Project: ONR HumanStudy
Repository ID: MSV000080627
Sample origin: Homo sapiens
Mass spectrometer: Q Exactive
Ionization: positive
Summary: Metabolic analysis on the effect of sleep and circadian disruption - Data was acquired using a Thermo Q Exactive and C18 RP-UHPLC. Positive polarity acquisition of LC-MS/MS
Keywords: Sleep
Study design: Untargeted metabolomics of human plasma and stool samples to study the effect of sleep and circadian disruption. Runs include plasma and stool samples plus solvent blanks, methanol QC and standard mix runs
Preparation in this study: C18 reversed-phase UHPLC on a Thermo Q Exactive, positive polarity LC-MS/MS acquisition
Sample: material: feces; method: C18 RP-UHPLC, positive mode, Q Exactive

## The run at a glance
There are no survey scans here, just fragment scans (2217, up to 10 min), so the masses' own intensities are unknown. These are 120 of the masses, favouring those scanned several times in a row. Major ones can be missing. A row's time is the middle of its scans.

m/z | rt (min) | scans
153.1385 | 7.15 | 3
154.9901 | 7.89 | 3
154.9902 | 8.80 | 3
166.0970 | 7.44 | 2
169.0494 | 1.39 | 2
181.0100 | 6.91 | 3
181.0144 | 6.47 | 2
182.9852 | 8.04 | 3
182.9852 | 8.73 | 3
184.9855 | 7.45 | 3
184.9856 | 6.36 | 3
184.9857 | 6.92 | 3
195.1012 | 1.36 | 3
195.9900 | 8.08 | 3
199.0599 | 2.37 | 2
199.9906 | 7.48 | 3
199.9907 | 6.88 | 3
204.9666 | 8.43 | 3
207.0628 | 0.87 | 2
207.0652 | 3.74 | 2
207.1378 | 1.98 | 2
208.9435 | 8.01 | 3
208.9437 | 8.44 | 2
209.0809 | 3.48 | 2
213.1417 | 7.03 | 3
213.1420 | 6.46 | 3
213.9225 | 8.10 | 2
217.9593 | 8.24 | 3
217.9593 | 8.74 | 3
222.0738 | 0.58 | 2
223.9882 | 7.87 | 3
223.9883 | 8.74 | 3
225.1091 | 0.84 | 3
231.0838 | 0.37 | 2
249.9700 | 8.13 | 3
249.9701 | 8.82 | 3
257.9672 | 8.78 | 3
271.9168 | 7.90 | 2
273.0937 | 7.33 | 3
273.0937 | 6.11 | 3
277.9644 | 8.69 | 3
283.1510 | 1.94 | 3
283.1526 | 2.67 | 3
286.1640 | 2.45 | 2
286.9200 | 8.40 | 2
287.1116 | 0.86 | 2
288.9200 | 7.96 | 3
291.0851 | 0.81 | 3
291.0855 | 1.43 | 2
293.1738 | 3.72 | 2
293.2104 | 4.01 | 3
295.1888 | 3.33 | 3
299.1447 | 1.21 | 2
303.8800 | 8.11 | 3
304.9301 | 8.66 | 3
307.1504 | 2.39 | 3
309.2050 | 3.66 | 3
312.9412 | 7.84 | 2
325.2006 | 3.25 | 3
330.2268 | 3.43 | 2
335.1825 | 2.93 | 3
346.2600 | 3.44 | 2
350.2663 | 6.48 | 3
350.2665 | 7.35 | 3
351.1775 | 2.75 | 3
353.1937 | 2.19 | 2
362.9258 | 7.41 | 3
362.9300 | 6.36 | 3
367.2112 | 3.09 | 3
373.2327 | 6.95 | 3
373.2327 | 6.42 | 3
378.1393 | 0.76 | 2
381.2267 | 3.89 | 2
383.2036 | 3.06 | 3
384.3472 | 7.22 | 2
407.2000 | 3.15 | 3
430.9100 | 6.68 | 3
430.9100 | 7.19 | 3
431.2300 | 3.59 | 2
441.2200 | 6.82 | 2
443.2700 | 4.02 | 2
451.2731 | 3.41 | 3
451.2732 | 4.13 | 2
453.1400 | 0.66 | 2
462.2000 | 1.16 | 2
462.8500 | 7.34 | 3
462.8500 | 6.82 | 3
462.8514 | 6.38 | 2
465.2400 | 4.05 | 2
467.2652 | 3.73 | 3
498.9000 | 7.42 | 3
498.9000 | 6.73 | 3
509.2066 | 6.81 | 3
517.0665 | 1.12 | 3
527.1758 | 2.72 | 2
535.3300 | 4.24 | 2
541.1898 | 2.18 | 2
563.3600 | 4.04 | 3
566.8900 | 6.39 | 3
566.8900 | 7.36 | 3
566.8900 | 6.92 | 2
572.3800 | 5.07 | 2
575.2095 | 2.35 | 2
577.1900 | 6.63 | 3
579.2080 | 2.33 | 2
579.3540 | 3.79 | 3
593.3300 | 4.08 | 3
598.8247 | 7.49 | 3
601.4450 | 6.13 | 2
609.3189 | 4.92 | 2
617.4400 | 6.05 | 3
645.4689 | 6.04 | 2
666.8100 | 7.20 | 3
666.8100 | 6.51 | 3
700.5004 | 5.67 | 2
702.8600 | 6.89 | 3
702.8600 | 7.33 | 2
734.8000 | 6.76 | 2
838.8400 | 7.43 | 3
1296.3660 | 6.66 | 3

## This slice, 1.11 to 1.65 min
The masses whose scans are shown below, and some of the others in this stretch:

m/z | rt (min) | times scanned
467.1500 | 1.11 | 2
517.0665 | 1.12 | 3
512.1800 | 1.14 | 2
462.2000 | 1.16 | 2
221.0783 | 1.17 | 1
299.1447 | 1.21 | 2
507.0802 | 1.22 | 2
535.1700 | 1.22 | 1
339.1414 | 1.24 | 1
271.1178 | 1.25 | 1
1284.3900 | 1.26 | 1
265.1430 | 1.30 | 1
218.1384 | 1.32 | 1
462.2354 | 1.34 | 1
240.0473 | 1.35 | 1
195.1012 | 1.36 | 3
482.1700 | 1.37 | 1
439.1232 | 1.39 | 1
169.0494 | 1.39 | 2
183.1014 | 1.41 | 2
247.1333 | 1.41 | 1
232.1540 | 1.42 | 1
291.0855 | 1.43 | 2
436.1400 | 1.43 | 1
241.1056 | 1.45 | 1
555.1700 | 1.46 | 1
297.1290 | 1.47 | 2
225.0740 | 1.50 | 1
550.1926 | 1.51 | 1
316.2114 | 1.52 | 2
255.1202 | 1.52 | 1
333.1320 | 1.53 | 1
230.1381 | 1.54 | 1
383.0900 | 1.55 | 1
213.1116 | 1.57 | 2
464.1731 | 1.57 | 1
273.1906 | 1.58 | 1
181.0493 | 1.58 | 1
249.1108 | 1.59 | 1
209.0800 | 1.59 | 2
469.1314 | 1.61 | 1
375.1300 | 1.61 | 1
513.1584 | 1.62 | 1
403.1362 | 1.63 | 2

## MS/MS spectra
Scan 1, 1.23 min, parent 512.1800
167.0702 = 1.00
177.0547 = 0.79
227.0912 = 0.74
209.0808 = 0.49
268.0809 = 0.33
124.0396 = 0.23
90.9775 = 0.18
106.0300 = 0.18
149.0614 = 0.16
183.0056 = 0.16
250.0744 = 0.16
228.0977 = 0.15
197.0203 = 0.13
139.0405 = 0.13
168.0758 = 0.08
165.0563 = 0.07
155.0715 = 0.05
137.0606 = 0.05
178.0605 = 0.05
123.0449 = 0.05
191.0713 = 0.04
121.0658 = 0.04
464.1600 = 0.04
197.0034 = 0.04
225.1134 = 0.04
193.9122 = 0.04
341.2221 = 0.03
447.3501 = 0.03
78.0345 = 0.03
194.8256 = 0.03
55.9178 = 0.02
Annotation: Likely formula C23H29NO12 ([M+H]+, ion C23H30NO12+). Estimated probability 0.96.
Peak formulas, by exact mass:
268.0809 C12H14NO6+
227.0912 C11H15O5+
209.0808 C11H13O4+
191.0713 C11H11O3+
177.0547 C10H9O3+
167.0702 C9H11O3+
155.0715 C8H11O3+
137.0606 C8H9O2+
124.0396 C6H6NO2+
123.0449 C7H7O2+
106.0300 C6H4NO+

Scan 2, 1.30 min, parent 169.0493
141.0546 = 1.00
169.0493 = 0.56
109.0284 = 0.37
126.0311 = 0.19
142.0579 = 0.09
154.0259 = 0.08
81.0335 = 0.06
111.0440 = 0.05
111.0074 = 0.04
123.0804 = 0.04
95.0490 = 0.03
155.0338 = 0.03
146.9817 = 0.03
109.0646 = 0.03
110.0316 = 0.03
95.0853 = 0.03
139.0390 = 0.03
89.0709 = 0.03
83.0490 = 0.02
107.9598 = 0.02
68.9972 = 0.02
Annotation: Likely formula C8H8O4 ([M+H]+, ion C8H9O4+). Estimated probability 0.82.
Peak formulas, by exact mass:
169.0493 precursor
141.0546 C7H9O3+ (CO lost)
111.0440 C6H7O2+ (C2H2O2 lost)
111.0074 C5H3O3+ (C3H6O lost)
109.0284 C6H5O2+ (C2H4O2 lost)
81.0335 C5H5O+ (C3H4O3 lost)

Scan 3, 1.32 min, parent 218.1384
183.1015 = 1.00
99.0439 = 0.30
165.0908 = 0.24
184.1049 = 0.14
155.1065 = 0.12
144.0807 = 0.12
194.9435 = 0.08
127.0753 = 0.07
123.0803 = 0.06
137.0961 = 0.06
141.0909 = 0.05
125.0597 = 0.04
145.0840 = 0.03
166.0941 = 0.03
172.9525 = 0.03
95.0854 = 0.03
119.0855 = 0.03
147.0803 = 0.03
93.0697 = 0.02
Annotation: Likely formula C10H16O4 ([M+NH4]+, ion C10H20NO4+). Estimated probability 0.99.
Structure candidates for C10H16O4 [M+NH4]+, most likely first:
18% 6,9-dioxo-decanoic acid, CC(=O)CCC(=O)CCCCC(=O)O
82% none of these
Peak formulas, by exact mass:
183.1015 C10H15O3+ (H2O + NH3 lost)
165.0908 C10H13O2+ (2 H2O + NH3 lost)
155.1065 C9H15O2+ (CH5NO2 lost)
141.0909 C8H13O2+ (C2H7NO2 lost)
137.0961 C9H13O+
127.0753 C7H11O2+ (C3H9NO2 lost)
125.0597 C7H9O2+
99.0439 C5H7O2+

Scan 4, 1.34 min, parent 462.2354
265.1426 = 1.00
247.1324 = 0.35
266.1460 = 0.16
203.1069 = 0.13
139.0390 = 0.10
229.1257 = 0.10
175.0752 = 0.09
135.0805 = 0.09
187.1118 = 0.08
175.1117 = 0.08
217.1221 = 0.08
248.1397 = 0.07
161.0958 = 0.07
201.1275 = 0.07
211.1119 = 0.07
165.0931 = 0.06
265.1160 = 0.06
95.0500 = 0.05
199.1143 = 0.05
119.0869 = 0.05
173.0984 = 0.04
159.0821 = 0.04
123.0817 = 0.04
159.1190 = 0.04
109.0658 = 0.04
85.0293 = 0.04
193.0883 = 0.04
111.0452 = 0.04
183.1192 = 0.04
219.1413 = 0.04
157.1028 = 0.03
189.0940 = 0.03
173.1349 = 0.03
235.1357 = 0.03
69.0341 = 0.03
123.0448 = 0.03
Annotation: Likely formula C21H32O10 ([M+NH4]+, ion C21H36NO10+). Estimated probability 0.99. Class: Prenol lipids.
Structure candidates for C21H32O10 [M+NH4]+, most likely first:
28% dihydrophaseic acid 4-O-glucoside, CC(C=CC1(O)C2(C)COC1(C)CC(OC1OC(CO)C(O)C(O)C1O)C2)=CC(=O)O
5% CC1C2(OC3OC(CO)C(O)C(O)C3O)CC34CC(=O)OC3(CC(O)C4C)C1(C)CO2
67% none of these
Peak formulas, by exact mass:
265.1426 C15H21O4+
247.1324 C15H19O3+
217.1221 C14H17O2+
211.1119 C15H15O+
203.1069 C13H15O2+
201.1275 C14H17O+
187.1118 C13H15O+
175.1117 C12H15O+
175.0752 C11H11O2+
161.0958 C11H13O+
139.0390 C7H7O3+
109.0658 C7H9O+
95.0500 C6H7O+
85.0293 C4H5O2+

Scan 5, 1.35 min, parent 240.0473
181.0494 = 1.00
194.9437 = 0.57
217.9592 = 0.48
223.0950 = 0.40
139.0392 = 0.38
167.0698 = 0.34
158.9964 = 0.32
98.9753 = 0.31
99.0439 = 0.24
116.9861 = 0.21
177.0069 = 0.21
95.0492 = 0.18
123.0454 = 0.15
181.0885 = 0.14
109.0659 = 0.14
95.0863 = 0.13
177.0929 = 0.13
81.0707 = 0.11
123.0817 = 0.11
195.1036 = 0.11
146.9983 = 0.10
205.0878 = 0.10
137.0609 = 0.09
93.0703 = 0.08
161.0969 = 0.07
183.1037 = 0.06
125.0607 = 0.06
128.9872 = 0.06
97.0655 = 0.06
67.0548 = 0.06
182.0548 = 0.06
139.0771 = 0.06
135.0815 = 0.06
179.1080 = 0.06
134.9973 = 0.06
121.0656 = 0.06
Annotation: Best ion formula, uncertain: C8H11NNaO6+. This ion alone may not settle the call. Much of the strong signal is not assigned to this ion.

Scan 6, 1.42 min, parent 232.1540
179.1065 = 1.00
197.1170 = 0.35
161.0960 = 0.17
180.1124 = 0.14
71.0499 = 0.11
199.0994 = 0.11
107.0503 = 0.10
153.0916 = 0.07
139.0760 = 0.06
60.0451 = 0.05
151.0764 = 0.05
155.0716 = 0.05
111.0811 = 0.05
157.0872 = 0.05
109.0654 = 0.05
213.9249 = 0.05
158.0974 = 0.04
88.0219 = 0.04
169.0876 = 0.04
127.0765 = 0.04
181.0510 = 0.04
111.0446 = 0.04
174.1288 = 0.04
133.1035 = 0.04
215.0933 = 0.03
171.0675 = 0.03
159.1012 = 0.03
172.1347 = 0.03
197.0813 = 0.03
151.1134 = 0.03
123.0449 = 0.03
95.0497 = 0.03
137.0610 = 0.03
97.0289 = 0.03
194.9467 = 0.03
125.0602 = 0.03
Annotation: Likely formula C11H18O4 ([M+NH4]+, ion C11H22NO4+). Estimated probability 0.95.
Peak formulas, by exact mass:
197.1170 C11H17O3+ (H2O + NH3 lost)
179.1065 C11H15O2+ (2 H2O + NH3 lost)
161.0960 C11H13O+
157.0872 C8H13O3+ (C3H9NO lost)
155.0716 C8H11O3+
153.0916 C9H13O2+
151.0764 C9H11O2+
139.0760 C8H11O2+
127.0765 C7H11O2+
111.0811 C7H11O+
109.0654 C7H9O+
107.0503 C7H7O+
71.0499 C4H7O+

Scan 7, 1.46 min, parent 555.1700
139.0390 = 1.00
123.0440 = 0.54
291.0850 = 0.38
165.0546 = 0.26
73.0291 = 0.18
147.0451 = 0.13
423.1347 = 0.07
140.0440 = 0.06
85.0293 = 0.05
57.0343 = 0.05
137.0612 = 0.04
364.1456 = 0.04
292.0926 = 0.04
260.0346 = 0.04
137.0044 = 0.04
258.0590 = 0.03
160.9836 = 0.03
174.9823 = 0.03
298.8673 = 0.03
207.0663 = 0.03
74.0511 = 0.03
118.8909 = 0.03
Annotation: Likely formula C25H30O14 ([M+H]+, ion C25H31O14+). Estimated probability 0.97. Class: Flavonoids.
Peak formulas, by exact mass:
291.0850 C15H15O6+
165.0546 C9H9O3+
147.0451 C9H7O2+
139.0390 C7H7O3+
123.0440 C7H7O2+
85.0293 C4H5O2+
73.0291 C3H5O2+
57.0343 C3H5O+

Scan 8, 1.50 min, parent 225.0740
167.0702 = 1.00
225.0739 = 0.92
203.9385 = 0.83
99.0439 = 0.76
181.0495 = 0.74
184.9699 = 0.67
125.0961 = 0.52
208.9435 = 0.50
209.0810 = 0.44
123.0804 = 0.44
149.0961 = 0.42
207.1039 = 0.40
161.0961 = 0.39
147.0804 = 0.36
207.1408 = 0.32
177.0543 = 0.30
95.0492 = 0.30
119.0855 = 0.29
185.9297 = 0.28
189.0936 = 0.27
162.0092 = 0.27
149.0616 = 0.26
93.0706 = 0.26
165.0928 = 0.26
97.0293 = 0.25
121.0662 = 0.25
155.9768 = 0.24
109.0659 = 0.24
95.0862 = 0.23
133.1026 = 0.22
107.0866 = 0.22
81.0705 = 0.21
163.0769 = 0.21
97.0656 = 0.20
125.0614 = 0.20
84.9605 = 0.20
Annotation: Best ion formula, uncertain: C11H13O5+. This ion alone may not settle the call. Estimated probability 0.84.
Peak formulas, by exact mass:
225.0739 precursor
181.0495 C9H9O4+ (C2H4O lost)
177.0543 C10H9O3+ (CH4O2 lost)
167.0702 C9H11O3+ (C2H2O2 lost)
147.0804 C10H11O+ (CH2O4 lost)
119.0855 C9H11+
109.0659 C7H9O+
107.0866 C8H11+
99.0439 C5H7O2+
97.0656 C6H9O+
97.0293 C5H5O2+
95.0862 C7H11+
95.0492 C6H7O+
93.0706 C7H9+
81.0705 C6H9+

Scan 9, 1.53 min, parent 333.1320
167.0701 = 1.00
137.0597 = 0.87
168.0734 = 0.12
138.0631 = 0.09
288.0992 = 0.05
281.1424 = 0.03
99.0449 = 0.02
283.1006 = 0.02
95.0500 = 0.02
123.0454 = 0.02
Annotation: Composition C18H21O6+; not identified further. Estimated probability 1.00.
Peak formulas, by exact mass:
167.0701 C9H11O3+
137.0597 C8H9O2+

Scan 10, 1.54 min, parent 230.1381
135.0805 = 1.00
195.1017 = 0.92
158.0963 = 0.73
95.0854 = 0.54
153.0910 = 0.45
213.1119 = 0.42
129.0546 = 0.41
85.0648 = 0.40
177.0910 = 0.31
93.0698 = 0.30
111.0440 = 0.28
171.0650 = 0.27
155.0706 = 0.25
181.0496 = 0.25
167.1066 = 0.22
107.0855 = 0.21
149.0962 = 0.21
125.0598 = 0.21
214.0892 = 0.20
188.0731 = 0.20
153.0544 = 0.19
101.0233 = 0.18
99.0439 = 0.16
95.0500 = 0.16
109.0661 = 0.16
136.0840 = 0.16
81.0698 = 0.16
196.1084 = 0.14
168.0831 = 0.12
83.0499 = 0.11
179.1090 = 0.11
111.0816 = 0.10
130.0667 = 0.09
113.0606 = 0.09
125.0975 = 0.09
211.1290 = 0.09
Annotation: Composition C11H20NO4+; not identified further. Estimated probability 1.00.
Peak formulas, by exact mass:
213.1119 C11H17O4+ (NH3 lost)
195.1017 C11H15O3+ (H2O + NH3 lost)
177.0910 C11H13O2+ (2 H2O + NH3 lost)
171.0650 C8H11O4+ (C3H9N lost)
167.1066 C10H15O2+ (CH5NO2 lost)
158.0963 C11H12N+
155.0706 C8H11O3+ (C3H9NO lost)
153.0910 C9H13O2+ (C2H7NO2 lost)
153.0544 C8H9O3+
149.0962 C10H13O+
129.0546 C6H9O3+
125.0598 C7H9O2+
113.0606 C6H9O2+
111.0816 C7H11O+
111.0440 C6H7O2+
109.0661 C7H9O+
107.0855 C8H11+
101.0233 C4H5O3+
99.0439 C5H7O2+
95.0854 C7H11+
95.0500 C6H7O+
93.0698 C7H9+
85.0648 C5H9O+
83.0499 C5H7O+
81.0698 C6H9+

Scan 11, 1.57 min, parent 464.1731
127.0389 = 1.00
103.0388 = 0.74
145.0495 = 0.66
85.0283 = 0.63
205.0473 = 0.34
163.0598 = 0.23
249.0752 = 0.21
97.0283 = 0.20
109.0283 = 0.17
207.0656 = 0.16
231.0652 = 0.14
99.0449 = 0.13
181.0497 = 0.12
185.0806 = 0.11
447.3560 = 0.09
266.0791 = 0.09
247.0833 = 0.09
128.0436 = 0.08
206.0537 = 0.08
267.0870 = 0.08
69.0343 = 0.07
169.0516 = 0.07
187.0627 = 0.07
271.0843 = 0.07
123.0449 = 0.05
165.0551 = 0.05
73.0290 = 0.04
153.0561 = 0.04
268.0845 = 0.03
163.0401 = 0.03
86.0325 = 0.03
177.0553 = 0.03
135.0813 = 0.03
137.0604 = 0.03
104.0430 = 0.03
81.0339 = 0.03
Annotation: Tentatively COc1cc(OC2OC(COC(=O)CC(C)(O)CC(=O)O)C(O)C(O)C2O)ccc1O or a related isomer (C19H26O12, [M+NH4]+). Estimated probability 0.51.
Structure candidates for C19H26O12 [M+NH4]+, most likely first:
28% COc1cc(OC2OC(COC(=O)CC(C)(O)CC(=O)O)C(O)C(O)C2O)ccc1O
72% none of these
Peak formulas, by exact mass:
267.0870 C13H15O6+
249.0752 C13H13O5+
231.0652 C13H11O4+
207.0656 C11H11O4+
185.0806 C9H13O4+
181.0497 C9H9O4+
165.0551 C9H9O3+
163.0598 C6H11O5+
145.0495 C6H9O4+
127.0389 C6H7O3+
123.0449 C7H7O2+
109.0283 C6H5O2+
103.0388 C4H7O3+
99.0449 C5H7O2+
97.0283 C5H5O2+
85.0283 C4H5O2+
69.0343 C4H5O+

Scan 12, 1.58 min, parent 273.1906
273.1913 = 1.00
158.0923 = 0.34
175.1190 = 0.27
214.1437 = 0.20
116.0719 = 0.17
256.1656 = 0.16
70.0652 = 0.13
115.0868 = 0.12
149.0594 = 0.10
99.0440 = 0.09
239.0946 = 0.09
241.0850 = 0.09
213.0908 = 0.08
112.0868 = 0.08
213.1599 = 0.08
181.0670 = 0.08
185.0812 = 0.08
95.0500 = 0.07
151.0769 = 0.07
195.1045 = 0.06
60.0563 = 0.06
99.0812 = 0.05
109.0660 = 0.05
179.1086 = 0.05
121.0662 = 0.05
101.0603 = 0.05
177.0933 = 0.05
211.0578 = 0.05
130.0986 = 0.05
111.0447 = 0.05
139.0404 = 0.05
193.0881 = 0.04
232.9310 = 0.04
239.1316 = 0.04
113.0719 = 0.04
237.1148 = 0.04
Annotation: Likely formula C12H24N4O3 ([M+H]+, ion C12H25N4O3+). Estimated probability 0.97. Class: Carboxylic acids and derivatives.
Peak formulas, by exact mass:
273.1913 precursor
256.1656 C12H22N3O3+ (NH3 lost)
214.1437 C11H20NO3+ (CH5N3 lost)
213.1599 C11H21N2O2+ (CH4N2O lost)
175.1190 C6H15N4O2+ (C6H10O lost)
158.0923 C6H12N3O2+
149.0594 C9H9O2+
116.0719 C5H10NO2+
115.0868 C5H11N2O+
113.0719 C5H9N2O+
112.0868 C5H10N3+
111.0447 C6H7O2+
109.0660 C7H9O+
101.0603 C5H9O2+
99.0812 C6H11O+
99.0440 C5H7O2+
95.0500 C6H7O+
70.0652 C4H8N+

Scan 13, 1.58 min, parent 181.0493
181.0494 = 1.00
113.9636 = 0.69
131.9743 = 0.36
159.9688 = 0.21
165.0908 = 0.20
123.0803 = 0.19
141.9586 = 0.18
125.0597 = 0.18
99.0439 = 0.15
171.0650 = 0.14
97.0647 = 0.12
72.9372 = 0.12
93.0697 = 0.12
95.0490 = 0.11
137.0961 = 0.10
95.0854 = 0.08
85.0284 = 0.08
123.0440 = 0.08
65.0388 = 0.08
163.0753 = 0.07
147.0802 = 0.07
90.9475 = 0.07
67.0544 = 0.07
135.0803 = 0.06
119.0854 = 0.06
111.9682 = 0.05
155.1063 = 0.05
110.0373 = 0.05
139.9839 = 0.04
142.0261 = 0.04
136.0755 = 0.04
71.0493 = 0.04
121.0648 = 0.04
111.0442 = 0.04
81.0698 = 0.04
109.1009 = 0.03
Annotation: Composition C9H9O4+; not identified further. Much of the strong signal is not assigned to this ion.

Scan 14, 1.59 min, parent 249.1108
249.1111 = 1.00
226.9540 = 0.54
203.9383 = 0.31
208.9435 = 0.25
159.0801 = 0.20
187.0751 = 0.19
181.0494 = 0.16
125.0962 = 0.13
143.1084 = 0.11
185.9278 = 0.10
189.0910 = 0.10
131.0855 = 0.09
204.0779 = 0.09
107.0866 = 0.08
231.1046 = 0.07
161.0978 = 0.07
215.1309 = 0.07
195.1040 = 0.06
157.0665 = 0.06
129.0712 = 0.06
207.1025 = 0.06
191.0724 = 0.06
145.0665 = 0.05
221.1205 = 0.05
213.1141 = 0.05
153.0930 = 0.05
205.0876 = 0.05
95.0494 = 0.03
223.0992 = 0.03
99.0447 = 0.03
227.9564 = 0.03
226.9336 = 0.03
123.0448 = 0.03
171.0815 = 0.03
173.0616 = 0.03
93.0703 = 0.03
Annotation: Best ion formula, uncertain: C14H17O4+.

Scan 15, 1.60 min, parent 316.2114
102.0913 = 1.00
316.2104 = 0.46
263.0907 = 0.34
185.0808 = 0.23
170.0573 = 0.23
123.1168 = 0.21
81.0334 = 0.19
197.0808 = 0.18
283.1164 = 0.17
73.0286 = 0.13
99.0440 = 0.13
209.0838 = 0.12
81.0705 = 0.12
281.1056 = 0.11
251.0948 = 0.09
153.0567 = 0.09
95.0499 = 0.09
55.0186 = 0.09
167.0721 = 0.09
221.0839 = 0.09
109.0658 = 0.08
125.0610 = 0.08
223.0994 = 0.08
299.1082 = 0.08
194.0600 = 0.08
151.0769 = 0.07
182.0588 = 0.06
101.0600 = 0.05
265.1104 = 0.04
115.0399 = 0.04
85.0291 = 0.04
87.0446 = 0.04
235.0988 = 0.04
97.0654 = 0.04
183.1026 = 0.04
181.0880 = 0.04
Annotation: Best ion formula, uncertain: C16H30NO5+. A better scan would help confirm this. Estimated probability 0.74.
Peak formulas, by exact mass:
316.2104 precursor
185.0808 C9H13O4+
125.0610 C7H9O2+
123.1168 C9H15+
115.0399 C5H7O3+
109.0658 C7H9O+
102.0913 C5H12NO+
101.0600 C5H9O2+
99.0440 C5H7O2+
95.0499 C6H7O+
85.0291 C4H5O2+
81.0705 C6H9+
81.0334 C5H5O+
73.0286 C3H5O2+
55.0186 C3H3O+

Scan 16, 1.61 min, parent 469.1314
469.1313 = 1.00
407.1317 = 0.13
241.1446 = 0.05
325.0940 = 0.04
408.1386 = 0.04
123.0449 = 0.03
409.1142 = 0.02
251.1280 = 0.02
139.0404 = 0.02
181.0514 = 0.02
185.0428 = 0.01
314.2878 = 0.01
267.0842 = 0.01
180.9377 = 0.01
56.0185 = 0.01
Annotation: Elutes with scan 11, and together they fit one molecule, C19H26O12, as [M+NH4]+ there and [M+Na]+ here. The ion is then C19H26NaO12+.
Structure candidates for C19H26O12 [M+Na]+, most likely first:
53% COc1cc(OC2OC(COC(=O)CC(C)(O)CC(=O)O)C(O)C(O)C2O)ccc1O
47% none of these
Peak formulas, by exact mass:
469.1313 precursor
409.1142 C19H21O10+
407.1317 C18H24NaO9+ (CH2O3 lost)
325.0940 C15H17O8+
251.1280 C14H19O4+
241.1446 C13H21O4+
123.0449 C7H7O2+

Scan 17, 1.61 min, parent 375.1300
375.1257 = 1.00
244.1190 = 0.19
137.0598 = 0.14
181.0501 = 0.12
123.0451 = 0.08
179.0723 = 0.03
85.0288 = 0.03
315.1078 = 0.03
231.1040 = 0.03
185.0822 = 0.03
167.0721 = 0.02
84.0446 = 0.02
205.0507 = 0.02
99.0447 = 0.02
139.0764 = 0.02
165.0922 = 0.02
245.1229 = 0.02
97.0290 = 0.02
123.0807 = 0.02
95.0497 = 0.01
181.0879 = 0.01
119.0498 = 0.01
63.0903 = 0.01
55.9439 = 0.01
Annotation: Losses from the precursor: C2H4O2 to 315.1078. Small ions: 85.0288 C4H5O2+, 84.0446 C4H6NO+. Candidate ion formulas, none certain: C15H24N2O7P+, score 0.14; C17H19N4O6+, score 0.13.

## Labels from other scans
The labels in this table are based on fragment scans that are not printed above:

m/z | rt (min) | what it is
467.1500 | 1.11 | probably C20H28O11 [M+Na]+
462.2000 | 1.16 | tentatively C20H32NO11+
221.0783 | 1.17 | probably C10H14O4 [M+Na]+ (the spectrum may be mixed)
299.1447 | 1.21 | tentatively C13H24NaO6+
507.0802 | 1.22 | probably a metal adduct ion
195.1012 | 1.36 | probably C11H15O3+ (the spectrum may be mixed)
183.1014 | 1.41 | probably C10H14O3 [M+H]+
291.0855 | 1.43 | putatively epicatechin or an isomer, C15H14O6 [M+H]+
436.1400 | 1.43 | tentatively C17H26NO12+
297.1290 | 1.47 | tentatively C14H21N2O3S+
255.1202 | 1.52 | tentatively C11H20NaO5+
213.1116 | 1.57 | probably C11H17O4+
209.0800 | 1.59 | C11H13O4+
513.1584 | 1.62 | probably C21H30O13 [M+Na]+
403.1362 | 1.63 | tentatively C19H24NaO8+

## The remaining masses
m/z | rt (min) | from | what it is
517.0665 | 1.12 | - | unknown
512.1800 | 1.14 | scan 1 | probably C23H29NO12 [M+H]+
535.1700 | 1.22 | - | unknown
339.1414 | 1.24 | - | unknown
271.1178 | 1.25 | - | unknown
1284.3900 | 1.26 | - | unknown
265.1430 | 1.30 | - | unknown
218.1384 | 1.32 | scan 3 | probably C10H16O4 [M+NH4]+
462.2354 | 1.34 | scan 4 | probably C21H32O10 [M+NH4]+
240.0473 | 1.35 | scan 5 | tentatively C8H11NNaO6+ (the spectrum may be mixed)
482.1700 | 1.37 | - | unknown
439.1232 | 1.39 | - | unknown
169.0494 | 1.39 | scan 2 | probably C8H8O4 [M+H]+
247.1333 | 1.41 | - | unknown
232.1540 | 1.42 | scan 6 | probably C11H18O4 [M+NH4]+
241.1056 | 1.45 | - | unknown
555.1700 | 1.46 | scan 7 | probably C25H30O14 [M+H]+
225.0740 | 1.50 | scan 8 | tentatively C11H13O5+
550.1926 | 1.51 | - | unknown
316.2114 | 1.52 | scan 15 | tentatively C16H30NO5+
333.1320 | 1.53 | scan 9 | C18H21O6+
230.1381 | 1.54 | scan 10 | C11H20NO4+
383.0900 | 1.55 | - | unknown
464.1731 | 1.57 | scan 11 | tentatively COc1cc(OC2OC(COC(=O)CC(C)(O)CC(=O)O)C(O)C(O)C2O)ccc1O or an isomer, C19H26O12 [M+NH4]+
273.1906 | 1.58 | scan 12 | probably C12H24N4O3 [M+H]+
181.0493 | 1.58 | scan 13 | probably C9H9O4+ (the spectrum may be mixed)
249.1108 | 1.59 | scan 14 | tentatively C14H17O4+
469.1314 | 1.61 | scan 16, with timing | probably [M+Na]+ of the molecule that gives 464.1731 (C19H26O12)
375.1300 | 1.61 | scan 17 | unknown

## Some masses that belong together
- At 1.57 min, 2 masses probably come from one molecule, tentatively COc1cc(OC2OC(COC(=O)CC(C)(O)CC(=O)O)C(O)C(O)C2O)ccc1O or an isomer (C19H26O12): 464.1731 [M+NH4]+ and 469.1314 [M+Na]+.